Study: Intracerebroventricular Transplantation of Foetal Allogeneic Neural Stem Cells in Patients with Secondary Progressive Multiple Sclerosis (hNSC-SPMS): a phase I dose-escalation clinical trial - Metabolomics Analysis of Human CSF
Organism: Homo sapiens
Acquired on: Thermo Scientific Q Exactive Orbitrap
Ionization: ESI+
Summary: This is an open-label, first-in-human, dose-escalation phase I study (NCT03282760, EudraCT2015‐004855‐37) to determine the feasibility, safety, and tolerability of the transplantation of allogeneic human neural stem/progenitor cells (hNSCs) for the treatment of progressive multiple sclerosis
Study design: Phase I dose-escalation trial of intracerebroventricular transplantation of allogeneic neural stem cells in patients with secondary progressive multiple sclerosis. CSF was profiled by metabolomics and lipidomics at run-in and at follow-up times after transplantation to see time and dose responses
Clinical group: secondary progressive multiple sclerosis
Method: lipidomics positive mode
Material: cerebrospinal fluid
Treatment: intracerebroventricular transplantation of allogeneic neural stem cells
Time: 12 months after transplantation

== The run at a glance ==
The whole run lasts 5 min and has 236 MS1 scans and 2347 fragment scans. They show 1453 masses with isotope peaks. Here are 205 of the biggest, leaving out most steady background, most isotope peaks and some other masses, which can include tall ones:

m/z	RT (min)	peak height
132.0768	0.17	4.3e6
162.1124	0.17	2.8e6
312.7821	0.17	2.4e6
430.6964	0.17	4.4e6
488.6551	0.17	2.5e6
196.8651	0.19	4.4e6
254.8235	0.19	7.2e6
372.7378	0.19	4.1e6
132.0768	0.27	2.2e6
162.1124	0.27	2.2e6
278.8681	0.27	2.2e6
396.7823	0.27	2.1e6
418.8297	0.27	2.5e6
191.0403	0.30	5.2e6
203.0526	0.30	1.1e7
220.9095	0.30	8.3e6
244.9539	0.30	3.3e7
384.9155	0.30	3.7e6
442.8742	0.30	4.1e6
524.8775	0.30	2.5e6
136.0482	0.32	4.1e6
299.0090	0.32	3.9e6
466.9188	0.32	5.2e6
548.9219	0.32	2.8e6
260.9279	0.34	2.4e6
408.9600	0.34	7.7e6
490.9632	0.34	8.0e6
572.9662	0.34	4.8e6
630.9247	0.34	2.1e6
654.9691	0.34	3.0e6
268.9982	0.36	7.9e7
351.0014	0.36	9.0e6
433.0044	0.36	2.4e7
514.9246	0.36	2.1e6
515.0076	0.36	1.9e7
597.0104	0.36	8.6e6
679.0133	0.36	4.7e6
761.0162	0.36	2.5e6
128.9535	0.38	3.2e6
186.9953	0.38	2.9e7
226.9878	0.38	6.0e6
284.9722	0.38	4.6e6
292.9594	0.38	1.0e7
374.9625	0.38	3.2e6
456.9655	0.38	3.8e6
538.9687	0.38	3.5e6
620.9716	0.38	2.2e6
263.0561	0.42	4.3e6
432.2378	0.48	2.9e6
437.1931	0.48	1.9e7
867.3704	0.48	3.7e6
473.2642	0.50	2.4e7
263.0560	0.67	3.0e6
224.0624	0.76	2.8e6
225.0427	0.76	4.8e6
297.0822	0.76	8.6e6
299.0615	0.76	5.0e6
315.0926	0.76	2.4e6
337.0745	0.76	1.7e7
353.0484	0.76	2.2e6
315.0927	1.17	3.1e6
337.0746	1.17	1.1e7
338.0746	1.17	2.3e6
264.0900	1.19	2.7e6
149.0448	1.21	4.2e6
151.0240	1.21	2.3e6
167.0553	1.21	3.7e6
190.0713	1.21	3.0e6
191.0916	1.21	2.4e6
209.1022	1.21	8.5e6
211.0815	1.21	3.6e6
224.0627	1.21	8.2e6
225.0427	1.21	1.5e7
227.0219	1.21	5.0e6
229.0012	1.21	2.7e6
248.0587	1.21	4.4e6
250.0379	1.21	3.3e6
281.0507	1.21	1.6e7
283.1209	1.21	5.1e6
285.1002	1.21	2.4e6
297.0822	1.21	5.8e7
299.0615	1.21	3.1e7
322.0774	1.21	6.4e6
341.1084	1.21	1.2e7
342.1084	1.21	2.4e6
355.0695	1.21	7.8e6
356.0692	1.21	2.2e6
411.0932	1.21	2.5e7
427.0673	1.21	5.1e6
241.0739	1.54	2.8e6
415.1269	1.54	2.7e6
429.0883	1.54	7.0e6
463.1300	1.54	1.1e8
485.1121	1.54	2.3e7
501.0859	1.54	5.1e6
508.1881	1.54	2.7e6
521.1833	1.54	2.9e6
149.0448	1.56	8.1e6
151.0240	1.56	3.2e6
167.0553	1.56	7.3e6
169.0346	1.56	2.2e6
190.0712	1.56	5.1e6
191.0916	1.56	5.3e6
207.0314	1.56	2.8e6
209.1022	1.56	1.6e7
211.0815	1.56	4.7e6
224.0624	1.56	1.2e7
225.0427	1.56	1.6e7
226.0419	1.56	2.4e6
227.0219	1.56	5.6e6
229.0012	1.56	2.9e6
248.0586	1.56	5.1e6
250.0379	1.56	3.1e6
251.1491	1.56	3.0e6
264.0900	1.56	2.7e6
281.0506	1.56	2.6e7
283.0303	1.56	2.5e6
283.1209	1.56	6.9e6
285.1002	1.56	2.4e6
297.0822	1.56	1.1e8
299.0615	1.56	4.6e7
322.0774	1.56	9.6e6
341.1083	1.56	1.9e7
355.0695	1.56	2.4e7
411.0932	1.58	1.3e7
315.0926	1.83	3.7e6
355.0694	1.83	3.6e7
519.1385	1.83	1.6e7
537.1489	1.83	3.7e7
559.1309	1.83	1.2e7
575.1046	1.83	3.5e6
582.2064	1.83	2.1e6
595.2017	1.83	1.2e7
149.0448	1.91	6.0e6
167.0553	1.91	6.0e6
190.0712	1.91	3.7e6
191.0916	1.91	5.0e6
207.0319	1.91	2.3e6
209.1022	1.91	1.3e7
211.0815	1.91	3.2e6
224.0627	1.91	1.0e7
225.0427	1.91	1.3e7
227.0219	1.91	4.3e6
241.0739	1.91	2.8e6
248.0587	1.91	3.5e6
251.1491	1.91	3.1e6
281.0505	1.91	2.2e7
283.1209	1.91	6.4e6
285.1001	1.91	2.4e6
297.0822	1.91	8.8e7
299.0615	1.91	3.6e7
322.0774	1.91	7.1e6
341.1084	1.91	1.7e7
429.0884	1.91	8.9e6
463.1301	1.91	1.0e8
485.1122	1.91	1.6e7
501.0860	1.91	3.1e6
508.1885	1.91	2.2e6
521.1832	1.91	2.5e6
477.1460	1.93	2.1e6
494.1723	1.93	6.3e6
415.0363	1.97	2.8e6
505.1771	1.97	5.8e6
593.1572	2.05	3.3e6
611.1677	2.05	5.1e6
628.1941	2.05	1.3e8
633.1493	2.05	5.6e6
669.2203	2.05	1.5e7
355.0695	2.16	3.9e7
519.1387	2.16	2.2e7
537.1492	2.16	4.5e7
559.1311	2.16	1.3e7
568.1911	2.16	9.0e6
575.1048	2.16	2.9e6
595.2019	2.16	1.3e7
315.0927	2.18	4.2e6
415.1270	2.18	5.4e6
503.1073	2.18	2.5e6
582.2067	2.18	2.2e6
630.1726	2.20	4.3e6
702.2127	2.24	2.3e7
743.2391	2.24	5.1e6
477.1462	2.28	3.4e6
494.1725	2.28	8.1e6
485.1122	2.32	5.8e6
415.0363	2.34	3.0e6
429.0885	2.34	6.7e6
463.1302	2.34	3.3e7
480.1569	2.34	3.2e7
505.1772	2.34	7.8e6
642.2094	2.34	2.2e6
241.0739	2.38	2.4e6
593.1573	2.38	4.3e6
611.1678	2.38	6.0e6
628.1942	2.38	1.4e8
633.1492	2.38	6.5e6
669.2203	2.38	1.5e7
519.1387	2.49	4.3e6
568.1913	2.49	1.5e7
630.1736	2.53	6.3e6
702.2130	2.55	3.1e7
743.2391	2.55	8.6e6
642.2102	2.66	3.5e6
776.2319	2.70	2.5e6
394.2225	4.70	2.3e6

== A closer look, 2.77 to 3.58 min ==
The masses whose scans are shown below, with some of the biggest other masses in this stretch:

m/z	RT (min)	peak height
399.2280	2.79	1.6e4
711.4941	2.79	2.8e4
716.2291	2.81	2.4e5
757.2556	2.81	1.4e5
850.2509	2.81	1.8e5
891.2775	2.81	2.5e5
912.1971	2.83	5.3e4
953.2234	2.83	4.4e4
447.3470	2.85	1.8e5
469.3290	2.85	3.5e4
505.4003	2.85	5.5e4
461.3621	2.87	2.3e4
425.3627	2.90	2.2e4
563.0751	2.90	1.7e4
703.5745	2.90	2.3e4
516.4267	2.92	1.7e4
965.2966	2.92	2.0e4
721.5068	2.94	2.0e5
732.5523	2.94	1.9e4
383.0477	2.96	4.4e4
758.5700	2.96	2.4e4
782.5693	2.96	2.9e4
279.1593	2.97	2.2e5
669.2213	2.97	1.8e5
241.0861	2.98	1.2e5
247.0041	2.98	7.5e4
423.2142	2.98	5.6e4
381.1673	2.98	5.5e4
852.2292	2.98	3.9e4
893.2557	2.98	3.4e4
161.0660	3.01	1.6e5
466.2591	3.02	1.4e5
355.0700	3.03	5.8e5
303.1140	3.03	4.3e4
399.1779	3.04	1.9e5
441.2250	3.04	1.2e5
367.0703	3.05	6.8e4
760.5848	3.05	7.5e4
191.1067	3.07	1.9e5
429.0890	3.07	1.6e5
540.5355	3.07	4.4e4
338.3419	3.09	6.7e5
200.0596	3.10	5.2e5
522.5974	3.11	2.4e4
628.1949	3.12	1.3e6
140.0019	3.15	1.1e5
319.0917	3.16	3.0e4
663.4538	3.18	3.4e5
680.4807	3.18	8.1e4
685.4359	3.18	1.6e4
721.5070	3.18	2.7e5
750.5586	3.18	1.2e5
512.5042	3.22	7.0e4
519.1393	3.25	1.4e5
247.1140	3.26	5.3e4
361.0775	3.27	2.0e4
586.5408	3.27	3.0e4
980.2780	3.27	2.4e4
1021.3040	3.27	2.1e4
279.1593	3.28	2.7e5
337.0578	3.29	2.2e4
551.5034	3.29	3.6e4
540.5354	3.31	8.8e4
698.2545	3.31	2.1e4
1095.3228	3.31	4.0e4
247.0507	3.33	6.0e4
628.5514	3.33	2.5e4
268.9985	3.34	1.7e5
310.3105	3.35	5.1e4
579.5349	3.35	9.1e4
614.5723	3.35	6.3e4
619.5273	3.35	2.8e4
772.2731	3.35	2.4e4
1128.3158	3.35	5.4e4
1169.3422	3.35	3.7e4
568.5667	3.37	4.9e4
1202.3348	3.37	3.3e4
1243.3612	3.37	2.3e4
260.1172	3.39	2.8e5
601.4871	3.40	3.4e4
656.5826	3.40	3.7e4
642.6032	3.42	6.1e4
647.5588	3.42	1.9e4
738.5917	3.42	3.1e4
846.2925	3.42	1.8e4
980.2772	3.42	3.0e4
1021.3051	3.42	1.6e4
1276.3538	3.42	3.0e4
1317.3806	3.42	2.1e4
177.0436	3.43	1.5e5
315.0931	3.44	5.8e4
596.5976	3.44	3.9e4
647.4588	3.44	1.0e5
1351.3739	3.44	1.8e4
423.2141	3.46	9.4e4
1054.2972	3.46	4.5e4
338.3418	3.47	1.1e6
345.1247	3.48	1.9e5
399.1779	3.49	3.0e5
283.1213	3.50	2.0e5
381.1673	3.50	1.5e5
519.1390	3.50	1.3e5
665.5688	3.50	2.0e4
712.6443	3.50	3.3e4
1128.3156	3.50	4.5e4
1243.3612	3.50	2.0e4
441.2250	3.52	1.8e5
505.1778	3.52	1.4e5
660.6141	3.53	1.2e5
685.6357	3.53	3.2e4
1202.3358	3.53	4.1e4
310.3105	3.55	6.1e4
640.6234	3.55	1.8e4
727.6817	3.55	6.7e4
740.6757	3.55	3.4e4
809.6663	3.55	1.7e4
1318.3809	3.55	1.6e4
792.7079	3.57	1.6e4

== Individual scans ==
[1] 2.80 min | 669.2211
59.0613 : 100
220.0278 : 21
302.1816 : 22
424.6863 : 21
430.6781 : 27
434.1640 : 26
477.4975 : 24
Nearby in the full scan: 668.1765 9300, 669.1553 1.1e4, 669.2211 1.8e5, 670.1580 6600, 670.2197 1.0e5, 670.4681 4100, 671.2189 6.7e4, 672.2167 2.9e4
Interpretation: Candidate ion formulas, none certain: C38H34N2NaO8+, score 0.13. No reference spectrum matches.

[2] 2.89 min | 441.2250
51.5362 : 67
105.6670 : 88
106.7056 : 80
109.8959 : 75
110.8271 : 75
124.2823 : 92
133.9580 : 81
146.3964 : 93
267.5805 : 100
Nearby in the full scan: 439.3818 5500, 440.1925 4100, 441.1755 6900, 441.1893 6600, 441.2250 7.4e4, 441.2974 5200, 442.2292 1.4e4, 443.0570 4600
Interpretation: Best ion formula, uncertain: C24H34NaO6+. This ion alone may not settle the call. Much of the strong signal is not assigned to this ion.

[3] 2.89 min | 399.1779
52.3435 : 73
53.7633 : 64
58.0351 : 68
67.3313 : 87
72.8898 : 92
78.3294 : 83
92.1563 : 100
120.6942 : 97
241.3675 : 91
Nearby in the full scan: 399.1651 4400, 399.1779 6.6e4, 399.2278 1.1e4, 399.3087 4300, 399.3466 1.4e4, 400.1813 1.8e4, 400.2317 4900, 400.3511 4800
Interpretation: Best ion formula, uncertain: C21H28NaO6+. This ion alone may not settle the call. Much of the strong signal is not assigned to this ion.

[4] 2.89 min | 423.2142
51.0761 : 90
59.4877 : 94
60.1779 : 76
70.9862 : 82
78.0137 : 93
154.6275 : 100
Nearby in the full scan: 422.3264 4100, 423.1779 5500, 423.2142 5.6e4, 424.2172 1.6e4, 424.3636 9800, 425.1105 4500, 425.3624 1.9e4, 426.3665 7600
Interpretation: Composition C24H32NaO5+; not identified further. This ion alone may not settle the call. Much of the strong signal is not assigned to this ion.

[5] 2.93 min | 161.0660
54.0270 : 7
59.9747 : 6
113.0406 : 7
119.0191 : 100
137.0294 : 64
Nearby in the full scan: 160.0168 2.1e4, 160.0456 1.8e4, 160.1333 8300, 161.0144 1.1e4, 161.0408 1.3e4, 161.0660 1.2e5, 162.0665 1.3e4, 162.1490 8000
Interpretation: Probably not a sample metabolite as such: magnesium adduct ion, MgC5H13O4+. A better scan would help confirm this.

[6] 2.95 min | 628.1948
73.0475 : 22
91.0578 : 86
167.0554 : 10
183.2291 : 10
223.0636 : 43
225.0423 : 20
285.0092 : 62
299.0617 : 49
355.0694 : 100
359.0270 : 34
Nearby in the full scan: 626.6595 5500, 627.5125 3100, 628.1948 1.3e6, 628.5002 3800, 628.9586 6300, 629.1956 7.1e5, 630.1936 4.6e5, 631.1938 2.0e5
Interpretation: Reads as siloxane background ion.

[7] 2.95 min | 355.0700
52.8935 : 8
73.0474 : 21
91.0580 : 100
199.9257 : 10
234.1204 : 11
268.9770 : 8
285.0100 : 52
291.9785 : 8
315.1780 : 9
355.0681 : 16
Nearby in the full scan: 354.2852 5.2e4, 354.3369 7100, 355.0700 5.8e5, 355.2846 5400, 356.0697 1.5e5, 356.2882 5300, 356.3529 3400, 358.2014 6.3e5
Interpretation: Reads as siloxane background ion.

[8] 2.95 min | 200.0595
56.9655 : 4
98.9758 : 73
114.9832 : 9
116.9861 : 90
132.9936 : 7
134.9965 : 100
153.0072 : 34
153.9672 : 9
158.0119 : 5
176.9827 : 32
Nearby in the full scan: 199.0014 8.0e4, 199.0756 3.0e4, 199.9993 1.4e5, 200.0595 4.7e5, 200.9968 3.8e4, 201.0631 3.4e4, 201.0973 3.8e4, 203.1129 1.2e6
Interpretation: Probably not a sample metabolite as such: calcium adduct ion, CaC8H13N2Na+.

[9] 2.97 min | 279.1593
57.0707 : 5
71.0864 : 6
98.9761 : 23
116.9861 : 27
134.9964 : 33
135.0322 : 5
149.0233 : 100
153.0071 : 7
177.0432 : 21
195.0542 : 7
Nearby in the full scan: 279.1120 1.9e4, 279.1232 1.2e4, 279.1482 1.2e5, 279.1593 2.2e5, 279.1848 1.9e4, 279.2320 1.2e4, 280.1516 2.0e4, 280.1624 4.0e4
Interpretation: [M+H]+ of C16H22O4; best candidate, uncertain: MEHP, CCCCC(CC)COC(=O)c1ccccc1C(=O)O. Much of the strong signal is not assigned to this ion.

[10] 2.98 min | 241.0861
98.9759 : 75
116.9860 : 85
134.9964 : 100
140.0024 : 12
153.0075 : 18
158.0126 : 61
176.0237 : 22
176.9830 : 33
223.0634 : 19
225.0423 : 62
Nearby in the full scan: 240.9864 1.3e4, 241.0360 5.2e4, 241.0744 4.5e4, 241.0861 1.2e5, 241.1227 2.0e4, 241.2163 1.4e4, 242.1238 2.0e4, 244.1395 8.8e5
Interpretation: Probably not a sample metabolite as such: calcium adduct ion, CaC9H17N2O3+. The spectrum may be mixed.

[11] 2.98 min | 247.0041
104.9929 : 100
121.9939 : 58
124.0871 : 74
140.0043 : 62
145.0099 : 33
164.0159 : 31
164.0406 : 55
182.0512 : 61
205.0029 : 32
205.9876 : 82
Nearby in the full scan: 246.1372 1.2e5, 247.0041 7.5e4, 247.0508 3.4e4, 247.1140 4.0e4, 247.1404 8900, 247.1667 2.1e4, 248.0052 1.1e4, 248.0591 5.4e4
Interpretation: No confident formula. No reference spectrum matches. The spectrum may be mixed.

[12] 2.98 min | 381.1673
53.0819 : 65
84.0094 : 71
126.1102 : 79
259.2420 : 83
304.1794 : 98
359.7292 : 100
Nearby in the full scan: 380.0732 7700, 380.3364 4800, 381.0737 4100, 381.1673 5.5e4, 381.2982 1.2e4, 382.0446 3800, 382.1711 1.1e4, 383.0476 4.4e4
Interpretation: Composition C21H26NaO5+; not identified further. This ion alone may not settle the call. Much of the strong signal is not assigned to this ion.

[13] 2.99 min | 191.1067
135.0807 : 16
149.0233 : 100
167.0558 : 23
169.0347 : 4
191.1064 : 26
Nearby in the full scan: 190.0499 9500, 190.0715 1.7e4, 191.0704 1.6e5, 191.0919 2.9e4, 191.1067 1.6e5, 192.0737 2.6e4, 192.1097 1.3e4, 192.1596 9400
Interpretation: Composition C12H15O2+; not identified further. This ion alone may not settle the call. Much of the strong signal is not assigned to this ion. The spectrum may be mixed.

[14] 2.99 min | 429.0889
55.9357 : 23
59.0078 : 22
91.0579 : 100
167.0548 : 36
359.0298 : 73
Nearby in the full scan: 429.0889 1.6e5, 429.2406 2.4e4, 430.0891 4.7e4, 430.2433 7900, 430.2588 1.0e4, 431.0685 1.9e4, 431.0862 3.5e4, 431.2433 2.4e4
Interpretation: Reads as siloxane background ion. A better scan would help confirm this.

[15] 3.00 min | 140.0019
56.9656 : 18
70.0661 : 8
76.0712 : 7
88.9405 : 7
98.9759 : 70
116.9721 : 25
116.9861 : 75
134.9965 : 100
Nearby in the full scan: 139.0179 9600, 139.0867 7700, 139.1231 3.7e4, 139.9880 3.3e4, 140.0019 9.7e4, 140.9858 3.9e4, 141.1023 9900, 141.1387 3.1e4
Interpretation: Reads as inorganic or metal-containing ion.

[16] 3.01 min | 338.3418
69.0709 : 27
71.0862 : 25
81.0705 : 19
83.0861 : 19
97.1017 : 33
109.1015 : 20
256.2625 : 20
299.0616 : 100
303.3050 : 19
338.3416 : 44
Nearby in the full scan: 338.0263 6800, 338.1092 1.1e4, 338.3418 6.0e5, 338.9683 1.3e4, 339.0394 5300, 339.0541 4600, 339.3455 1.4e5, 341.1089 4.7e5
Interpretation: Composition C22H44NO+; not identified further.
Annotated peaks: 69.0709 C5H9+; 71.0862 C5H11+; 81.0705 C6H9+; 83.0861 C6H11+; 97.1017 C7H13+; 109.1015 C8H13+; 303.3050 C22H39+ loss of H2O + NH3; 338.3416 C22H44NO+ precursor

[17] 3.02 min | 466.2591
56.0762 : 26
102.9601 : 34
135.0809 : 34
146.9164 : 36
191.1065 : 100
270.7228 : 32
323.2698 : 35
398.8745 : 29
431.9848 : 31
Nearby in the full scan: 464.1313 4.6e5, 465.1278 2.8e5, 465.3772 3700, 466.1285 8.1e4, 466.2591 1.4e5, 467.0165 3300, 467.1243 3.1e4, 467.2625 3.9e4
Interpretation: Best ion formula, uncertain: C28H36NO5+. Much of the strong signal is not assigned to this ion.

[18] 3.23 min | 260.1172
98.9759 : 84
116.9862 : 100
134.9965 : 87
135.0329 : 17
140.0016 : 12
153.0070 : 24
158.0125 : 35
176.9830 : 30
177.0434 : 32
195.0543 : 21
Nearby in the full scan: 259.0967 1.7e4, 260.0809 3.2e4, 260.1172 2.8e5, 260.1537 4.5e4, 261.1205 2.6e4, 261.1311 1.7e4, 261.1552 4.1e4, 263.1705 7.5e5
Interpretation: Probably not a sample metabolite as such: calcium adduct ion, CaC10H22NO4+.

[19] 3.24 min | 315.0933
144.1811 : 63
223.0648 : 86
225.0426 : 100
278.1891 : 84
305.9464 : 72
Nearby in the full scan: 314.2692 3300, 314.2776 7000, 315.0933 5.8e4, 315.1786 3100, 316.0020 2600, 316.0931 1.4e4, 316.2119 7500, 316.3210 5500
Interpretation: Best ion formula, uncertain: C14H20ClN2O2S+. Much of the strong signal is not assigned to this ion.

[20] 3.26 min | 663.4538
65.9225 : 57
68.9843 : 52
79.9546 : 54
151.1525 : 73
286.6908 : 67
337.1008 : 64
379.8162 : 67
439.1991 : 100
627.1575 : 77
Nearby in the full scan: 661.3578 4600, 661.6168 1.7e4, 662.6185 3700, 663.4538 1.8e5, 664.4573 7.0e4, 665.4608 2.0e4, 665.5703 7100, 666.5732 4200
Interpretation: Composition C42H64O4P+; not identified further. A better scan would help confirm this. Much of the strong signal is not assigned to this ion.

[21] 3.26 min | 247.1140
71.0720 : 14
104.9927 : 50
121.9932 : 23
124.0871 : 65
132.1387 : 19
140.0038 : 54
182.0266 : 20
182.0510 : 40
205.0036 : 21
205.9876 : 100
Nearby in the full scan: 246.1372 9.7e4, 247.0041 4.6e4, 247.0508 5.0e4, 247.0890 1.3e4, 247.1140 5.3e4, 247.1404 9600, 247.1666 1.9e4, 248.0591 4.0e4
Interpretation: No confident formula. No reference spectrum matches. The spectrum may be mixed.

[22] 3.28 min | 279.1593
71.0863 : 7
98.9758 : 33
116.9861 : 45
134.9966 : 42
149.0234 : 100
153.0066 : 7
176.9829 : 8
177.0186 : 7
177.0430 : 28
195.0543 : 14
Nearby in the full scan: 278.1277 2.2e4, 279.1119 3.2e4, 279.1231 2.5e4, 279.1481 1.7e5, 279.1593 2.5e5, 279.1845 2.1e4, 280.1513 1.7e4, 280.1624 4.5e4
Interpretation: Best ion formula, uncertain: C16H23O4+. This spectrum alone may not be enough to confirm it. Much of the strong signal is not assigned to this ion. The spectrum may be mixed.

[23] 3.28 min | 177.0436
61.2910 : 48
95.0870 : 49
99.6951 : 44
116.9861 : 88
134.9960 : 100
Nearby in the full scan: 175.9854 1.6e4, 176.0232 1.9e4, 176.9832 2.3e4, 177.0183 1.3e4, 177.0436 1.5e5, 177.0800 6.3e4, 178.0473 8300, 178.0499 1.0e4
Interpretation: Probably not a sample metabolite as such: calcium adduct ion, CaC5H13O4+. A better scan would help confirm this.

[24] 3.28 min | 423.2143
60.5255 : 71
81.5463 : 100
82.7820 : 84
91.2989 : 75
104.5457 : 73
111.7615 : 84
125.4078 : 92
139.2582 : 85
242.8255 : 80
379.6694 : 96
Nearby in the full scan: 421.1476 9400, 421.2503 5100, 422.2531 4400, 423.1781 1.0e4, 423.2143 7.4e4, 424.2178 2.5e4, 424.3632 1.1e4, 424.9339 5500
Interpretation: Composition C24H32NaO5+; not identified further. This ion alone may not settle the call. Much of the strong signal is not assigned to this ion.

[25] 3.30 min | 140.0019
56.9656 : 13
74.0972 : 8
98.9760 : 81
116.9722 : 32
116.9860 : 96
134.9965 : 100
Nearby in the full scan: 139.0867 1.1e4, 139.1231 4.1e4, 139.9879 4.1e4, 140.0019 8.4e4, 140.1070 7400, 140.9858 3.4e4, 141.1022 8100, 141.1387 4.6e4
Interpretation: Reads as inorganic or metal-containing ion.

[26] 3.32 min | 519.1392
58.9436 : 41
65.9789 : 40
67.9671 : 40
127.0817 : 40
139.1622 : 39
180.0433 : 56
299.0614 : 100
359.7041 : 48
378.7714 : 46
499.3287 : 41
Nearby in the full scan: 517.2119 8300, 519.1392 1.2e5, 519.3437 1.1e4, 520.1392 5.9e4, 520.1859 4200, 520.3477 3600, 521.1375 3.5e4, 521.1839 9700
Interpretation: Reads as siloxane background ion. A better scan would help confirm this.

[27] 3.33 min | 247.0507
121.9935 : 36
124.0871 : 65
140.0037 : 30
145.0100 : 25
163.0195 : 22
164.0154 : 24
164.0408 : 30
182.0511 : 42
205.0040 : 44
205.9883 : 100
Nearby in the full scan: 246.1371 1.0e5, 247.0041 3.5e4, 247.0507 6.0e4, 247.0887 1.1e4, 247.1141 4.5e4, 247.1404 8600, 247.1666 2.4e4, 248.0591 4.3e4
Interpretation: Losses from the precursor: C3H6 to 205.0040. No confident formula. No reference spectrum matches. The spectrum may be mixed.

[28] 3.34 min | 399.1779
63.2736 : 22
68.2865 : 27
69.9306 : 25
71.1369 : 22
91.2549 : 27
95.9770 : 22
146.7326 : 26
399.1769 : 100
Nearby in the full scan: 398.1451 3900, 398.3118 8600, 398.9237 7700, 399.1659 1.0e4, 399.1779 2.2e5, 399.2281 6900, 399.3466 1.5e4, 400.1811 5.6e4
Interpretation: Composition C21H28NaO6+; not identified further. This ion alone may not settle the call. Much of the strong signal is not assigned to this ion.

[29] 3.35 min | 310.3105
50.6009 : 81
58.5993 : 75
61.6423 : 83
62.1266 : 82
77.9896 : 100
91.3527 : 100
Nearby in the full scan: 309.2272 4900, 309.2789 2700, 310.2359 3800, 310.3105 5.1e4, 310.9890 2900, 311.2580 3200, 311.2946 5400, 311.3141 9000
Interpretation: Best ion formula, uncertain: C20H40NO+. A better scan would help confirm this. Much of the strong signal is not assigned to this ion.

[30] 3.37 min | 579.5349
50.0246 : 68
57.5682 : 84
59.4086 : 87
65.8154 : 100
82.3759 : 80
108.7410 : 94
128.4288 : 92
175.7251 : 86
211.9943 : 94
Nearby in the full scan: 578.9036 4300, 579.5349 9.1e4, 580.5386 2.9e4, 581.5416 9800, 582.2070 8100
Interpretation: Best ion formula, uncertain: C37H71O4+. A better scan would help confirm this. Much of the strong signal is not assigned to this ion.

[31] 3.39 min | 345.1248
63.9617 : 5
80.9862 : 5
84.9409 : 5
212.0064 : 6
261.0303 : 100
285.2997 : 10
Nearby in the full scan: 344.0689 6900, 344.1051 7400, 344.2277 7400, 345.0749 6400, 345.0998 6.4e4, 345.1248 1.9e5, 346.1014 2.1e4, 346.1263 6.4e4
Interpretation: Candidate ion formulas, none certain: C18H18FN2O4+, score 0.10. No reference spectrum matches.

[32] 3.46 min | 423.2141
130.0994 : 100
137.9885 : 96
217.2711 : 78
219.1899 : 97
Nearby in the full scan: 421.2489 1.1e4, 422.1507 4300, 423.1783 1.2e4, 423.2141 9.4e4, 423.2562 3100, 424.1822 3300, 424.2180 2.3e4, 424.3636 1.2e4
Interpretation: Composition C24H32NaO5+; not identified further. This ion alone may not settle the call. Much of the strong signal is not assigned to this ion.

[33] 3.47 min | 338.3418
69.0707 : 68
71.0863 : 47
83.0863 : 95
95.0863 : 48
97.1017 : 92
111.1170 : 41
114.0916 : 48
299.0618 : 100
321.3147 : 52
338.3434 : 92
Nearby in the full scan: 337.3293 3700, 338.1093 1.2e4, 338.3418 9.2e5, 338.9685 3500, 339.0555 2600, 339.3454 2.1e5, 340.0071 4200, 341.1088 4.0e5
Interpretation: Composition C22H44NO+; not identified further. Class: Fatty Acyls.
Annotated peaks: 69.0707 C5H9+; 71.0863 C5H11+; 83.0863 C6H11+; 95.0863 C7H11+; 97.1017 C7H13+; 111.1170 C8H15+; 114.0916 C6H12NO+; 321.3147 C22H41O+ loss of NH3; 338.3434 C22H44NO+ precursor

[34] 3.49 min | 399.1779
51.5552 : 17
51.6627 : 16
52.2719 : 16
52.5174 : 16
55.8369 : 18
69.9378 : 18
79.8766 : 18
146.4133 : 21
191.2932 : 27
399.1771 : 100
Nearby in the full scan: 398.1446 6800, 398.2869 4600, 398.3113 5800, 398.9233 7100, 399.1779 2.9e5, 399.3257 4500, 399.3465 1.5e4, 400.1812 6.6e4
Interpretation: Best ion formula, uncertain: C21H28NaO6+. This ion alone may not settle the call. Much of the strong signal is not assigned to this ion.

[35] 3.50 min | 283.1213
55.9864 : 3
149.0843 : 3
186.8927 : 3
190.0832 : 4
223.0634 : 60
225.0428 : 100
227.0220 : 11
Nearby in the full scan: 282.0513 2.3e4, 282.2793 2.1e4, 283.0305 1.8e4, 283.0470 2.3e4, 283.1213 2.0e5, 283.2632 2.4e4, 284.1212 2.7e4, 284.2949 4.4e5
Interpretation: Reads as siloxane background ion.

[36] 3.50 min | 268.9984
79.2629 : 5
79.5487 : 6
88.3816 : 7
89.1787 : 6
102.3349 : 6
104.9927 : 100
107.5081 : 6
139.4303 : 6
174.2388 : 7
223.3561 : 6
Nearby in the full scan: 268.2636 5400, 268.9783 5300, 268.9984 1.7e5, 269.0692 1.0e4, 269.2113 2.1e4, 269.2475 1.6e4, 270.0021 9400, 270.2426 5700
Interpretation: Probably not a sample metabolite as such: salt cluster ion, C6H9O6Na4+. A better scan would help confirm this.

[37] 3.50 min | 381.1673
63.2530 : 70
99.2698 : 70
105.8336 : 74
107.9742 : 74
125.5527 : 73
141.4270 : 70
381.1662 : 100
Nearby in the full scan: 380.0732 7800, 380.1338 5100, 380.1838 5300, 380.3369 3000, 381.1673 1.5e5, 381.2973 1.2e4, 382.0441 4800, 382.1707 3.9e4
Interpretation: Composition C21H26NaO5+; not identified further. This ion alone may not settle the call. Much of the strong signal is not assigned to this ion.

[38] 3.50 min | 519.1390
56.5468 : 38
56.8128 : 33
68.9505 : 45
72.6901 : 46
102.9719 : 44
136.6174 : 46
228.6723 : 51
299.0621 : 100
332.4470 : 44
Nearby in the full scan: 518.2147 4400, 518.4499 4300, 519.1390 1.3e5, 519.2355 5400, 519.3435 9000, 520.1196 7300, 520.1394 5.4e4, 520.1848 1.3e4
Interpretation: Reads as siloxane background ion. A better scan would help confirm this.

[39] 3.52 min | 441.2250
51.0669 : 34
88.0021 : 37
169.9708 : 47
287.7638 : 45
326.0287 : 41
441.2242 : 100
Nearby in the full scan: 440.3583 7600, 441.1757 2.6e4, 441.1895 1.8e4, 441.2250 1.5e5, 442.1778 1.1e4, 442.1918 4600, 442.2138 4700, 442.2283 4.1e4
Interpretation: Composition C24H34NaO6+; not identified further. This ion alone may not settle the call. Much of the strong signal is not assigned to this ion.

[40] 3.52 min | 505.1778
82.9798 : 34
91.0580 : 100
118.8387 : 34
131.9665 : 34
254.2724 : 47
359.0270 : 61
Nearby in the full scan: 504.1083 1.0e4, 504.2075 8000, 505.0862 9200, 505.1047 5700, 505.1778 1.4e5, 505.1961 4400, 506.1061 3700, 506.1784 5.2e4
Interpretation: Reads as siloxane background ion. A better scan would help confirm this.

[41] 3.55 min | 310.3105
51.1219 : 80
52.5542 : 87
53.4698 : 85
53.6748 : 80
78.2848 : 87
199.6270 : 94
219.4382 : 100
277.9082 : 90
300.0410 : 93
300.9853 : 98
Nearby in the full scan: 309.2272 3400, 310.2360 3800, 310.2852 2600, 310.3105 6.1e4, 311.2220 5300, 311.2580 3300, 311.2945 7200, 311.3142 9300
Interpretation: Best ion formula, uncertain: C20H40NO+. Much of the strong signal is not assigned to this ion.

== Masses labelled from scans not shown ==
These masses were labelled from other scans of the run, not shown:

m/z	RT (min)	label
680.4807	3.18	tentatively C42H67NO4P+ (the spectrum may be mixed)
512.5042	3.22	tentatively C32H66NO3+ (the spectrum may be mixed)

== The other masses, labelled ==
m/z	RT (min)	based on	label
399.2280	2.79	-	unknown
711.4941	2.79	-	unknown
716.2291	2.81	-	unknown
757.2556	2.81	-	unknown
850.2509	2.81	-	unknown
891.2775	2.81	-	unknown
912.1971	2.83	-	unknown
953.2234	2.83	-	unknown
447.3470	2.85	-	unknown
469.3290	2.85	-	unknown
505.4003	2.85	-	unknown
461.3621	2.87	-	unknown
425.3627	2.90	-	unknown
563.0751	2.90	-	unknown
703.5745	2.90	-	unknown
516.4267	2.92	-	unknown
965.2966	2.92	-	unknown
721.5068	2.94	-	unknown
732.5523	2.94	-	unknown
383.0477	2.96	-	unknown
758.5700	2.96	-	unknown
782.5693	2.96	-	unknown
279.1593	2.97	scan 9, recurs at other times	tentatively MEHP, C16H22O4 [M+H]+ (the spectrum may be mixed), usually a lab contaminant (perhaps background, or a peak's tail)
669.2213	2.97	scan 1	unknown
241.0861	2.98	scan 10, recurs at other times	probably a calcium adduct ion (perhaps background, or a peak's tail)
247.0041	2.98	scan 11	unknown
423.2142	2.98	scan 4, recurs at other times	probably C24H32NaO5+ (the spectrum may be mixed) (perhaps background, or a peak's tail)
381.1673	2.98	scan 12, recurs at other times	probably C21H26NaO5+ (the spectrum may be mixed) (perhaps background, or a peak's tail)
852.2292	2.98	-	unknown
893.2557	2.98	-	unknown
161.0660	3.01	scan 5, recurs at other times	probably a magnesium adduct ion (perhaps background, or a peak's tail)
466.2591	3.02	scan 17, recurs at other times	tentatively C28H36NO5+ (the spectrum may be mixed) (perhaps background, or a peak's tail)
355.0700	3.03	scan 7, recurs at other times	probably a siloxane background ion (perhaps background, or a peak's tail)
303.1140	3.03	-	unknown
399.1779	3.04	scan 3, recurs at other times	tentatively C21H28NaO6+ (the spectrum may be mixed) (perhaps background, or a peak's tail)
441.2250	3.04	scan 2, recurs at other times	tentatively C24H34NaO6+ (the spectrum may be mixed) (perhaps background, or a peak's tail)
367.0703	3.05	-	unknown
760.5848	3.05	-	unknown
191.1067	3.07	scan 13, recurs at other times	probably C12H15O2+ (the spectrum may be mixed) (perhaps background, or a peak's tail)
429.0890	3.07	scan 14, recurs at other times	probably a siloxane background ion (perhaps background, or a peak's tail)
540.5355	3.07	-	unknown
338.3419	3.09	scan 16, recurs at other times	C22H44NO+ (perhaps background, or a peak's tail)
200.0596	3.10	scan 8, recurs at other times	probably a calcium adduct ion (perhaps background, or a peak's tail)
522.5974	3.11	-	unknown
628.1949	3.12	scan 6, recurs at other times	probably a siloxane background ion (perhaps background, or a peak's tail)
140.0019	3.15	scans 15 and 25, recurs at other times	probably an inorganic or metal-containing ion (perhaps background, or a peak's tail)
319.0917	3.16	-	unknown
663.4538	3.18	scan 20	probably C42H64O4P+ (the spectrum may be mixed)
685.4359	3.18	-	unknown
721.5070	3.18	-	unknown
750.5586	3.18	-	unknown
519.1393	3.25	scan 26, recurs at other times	probably a siloxane background ion (perhaps background, or a peak's tail)
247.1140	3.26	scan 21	unknown
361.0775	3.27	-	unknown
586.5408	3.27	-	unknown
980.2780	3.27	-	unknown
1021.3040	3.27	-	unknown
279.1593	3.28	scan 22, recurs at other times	tentatively C16H23O4+ (the spectrum may be mixed) (perhaps background, or a peak's tail)
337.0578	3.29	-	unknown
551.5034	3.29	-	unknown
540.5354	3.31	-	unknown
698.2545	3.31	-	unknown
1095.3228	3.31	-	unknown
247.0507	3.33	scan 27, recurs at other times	unknown (perhaps background, or a peak's tail)
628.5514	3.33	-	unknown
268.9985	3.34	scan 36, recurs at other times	probably a salt cluster ion (perhaps background, or a peak's tail)
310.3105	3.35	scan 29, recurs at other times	tentatively C20H40NO+ (the spectrum may be mixed) (perhaps background, or a peak's tail)
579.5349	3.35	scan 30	tentatively C37H71O4+ (the spectrum may be mixed)
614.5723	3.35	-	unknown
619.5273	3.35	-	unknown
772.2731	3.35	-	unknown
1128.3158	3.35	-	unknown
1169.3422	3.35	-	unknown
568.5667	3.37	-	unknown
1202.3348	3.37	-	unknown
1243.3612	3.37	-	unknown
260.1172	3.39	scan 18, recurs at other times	probably a calcium adduct ion (perhaps background, or a peak's tail)
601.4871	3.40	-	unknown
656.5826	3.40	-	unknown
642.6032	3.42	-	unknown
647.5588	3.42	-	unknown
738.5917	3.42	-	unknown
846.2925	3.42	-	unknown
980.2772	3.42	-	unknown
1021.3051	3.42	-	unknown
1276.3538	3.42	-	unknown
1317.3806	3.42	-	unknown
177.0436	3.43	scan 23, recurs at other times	probably a calcium adduct ion (perhaps background, or a peak's tail)
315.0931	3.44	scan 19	tentatively C14H20ClN2O2S+ (the spectrum may be mixed)
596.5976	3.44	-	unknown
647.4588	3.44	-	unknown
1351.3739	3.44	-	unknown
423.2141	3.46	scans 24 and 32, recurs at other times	probably C24H32NaO5+ (the spectrum may be mixed) (perhaps background, or a peak's tail)
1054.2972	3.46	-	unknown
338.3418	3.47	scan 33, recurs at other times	C22H44NO+ (perhaps background, or a peak's tail)
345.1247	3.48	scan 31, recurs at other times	unknown (perhaps background, or a peak's tail)
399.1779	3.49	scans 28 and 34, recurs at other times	probably C21H28NaO6+ (the spectrum may be mixed) (perhaps background, or a peak's tail)
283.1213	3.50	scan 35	probably a siloxane background ion
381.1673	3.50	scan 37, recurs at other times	probably C21H26NaO5+ (the spectrum may be mixed) (perhaps background, or a peak's tail)
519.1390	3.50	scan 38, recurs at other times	probably a siloxane background ion (perhaps background, or a peak's tail)
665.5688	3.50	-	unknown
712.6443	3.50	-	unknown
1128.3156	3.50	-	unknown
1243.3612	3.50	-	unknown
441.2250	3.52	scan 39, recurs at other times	probably C24H34NaO6+ (the spectrum may be mixed) (perhaps background, or a peak's tail)
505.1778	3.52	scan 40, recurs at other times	probably a siloxane background ion (perhaps background, or a peak's tail)
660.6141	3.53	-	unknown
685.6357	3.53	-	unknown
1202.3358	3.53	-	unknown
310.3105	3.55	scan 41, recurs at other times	tentatively C20H40NO+ (the spectrum may be mixed) (perhaps background, or a peak's tail)
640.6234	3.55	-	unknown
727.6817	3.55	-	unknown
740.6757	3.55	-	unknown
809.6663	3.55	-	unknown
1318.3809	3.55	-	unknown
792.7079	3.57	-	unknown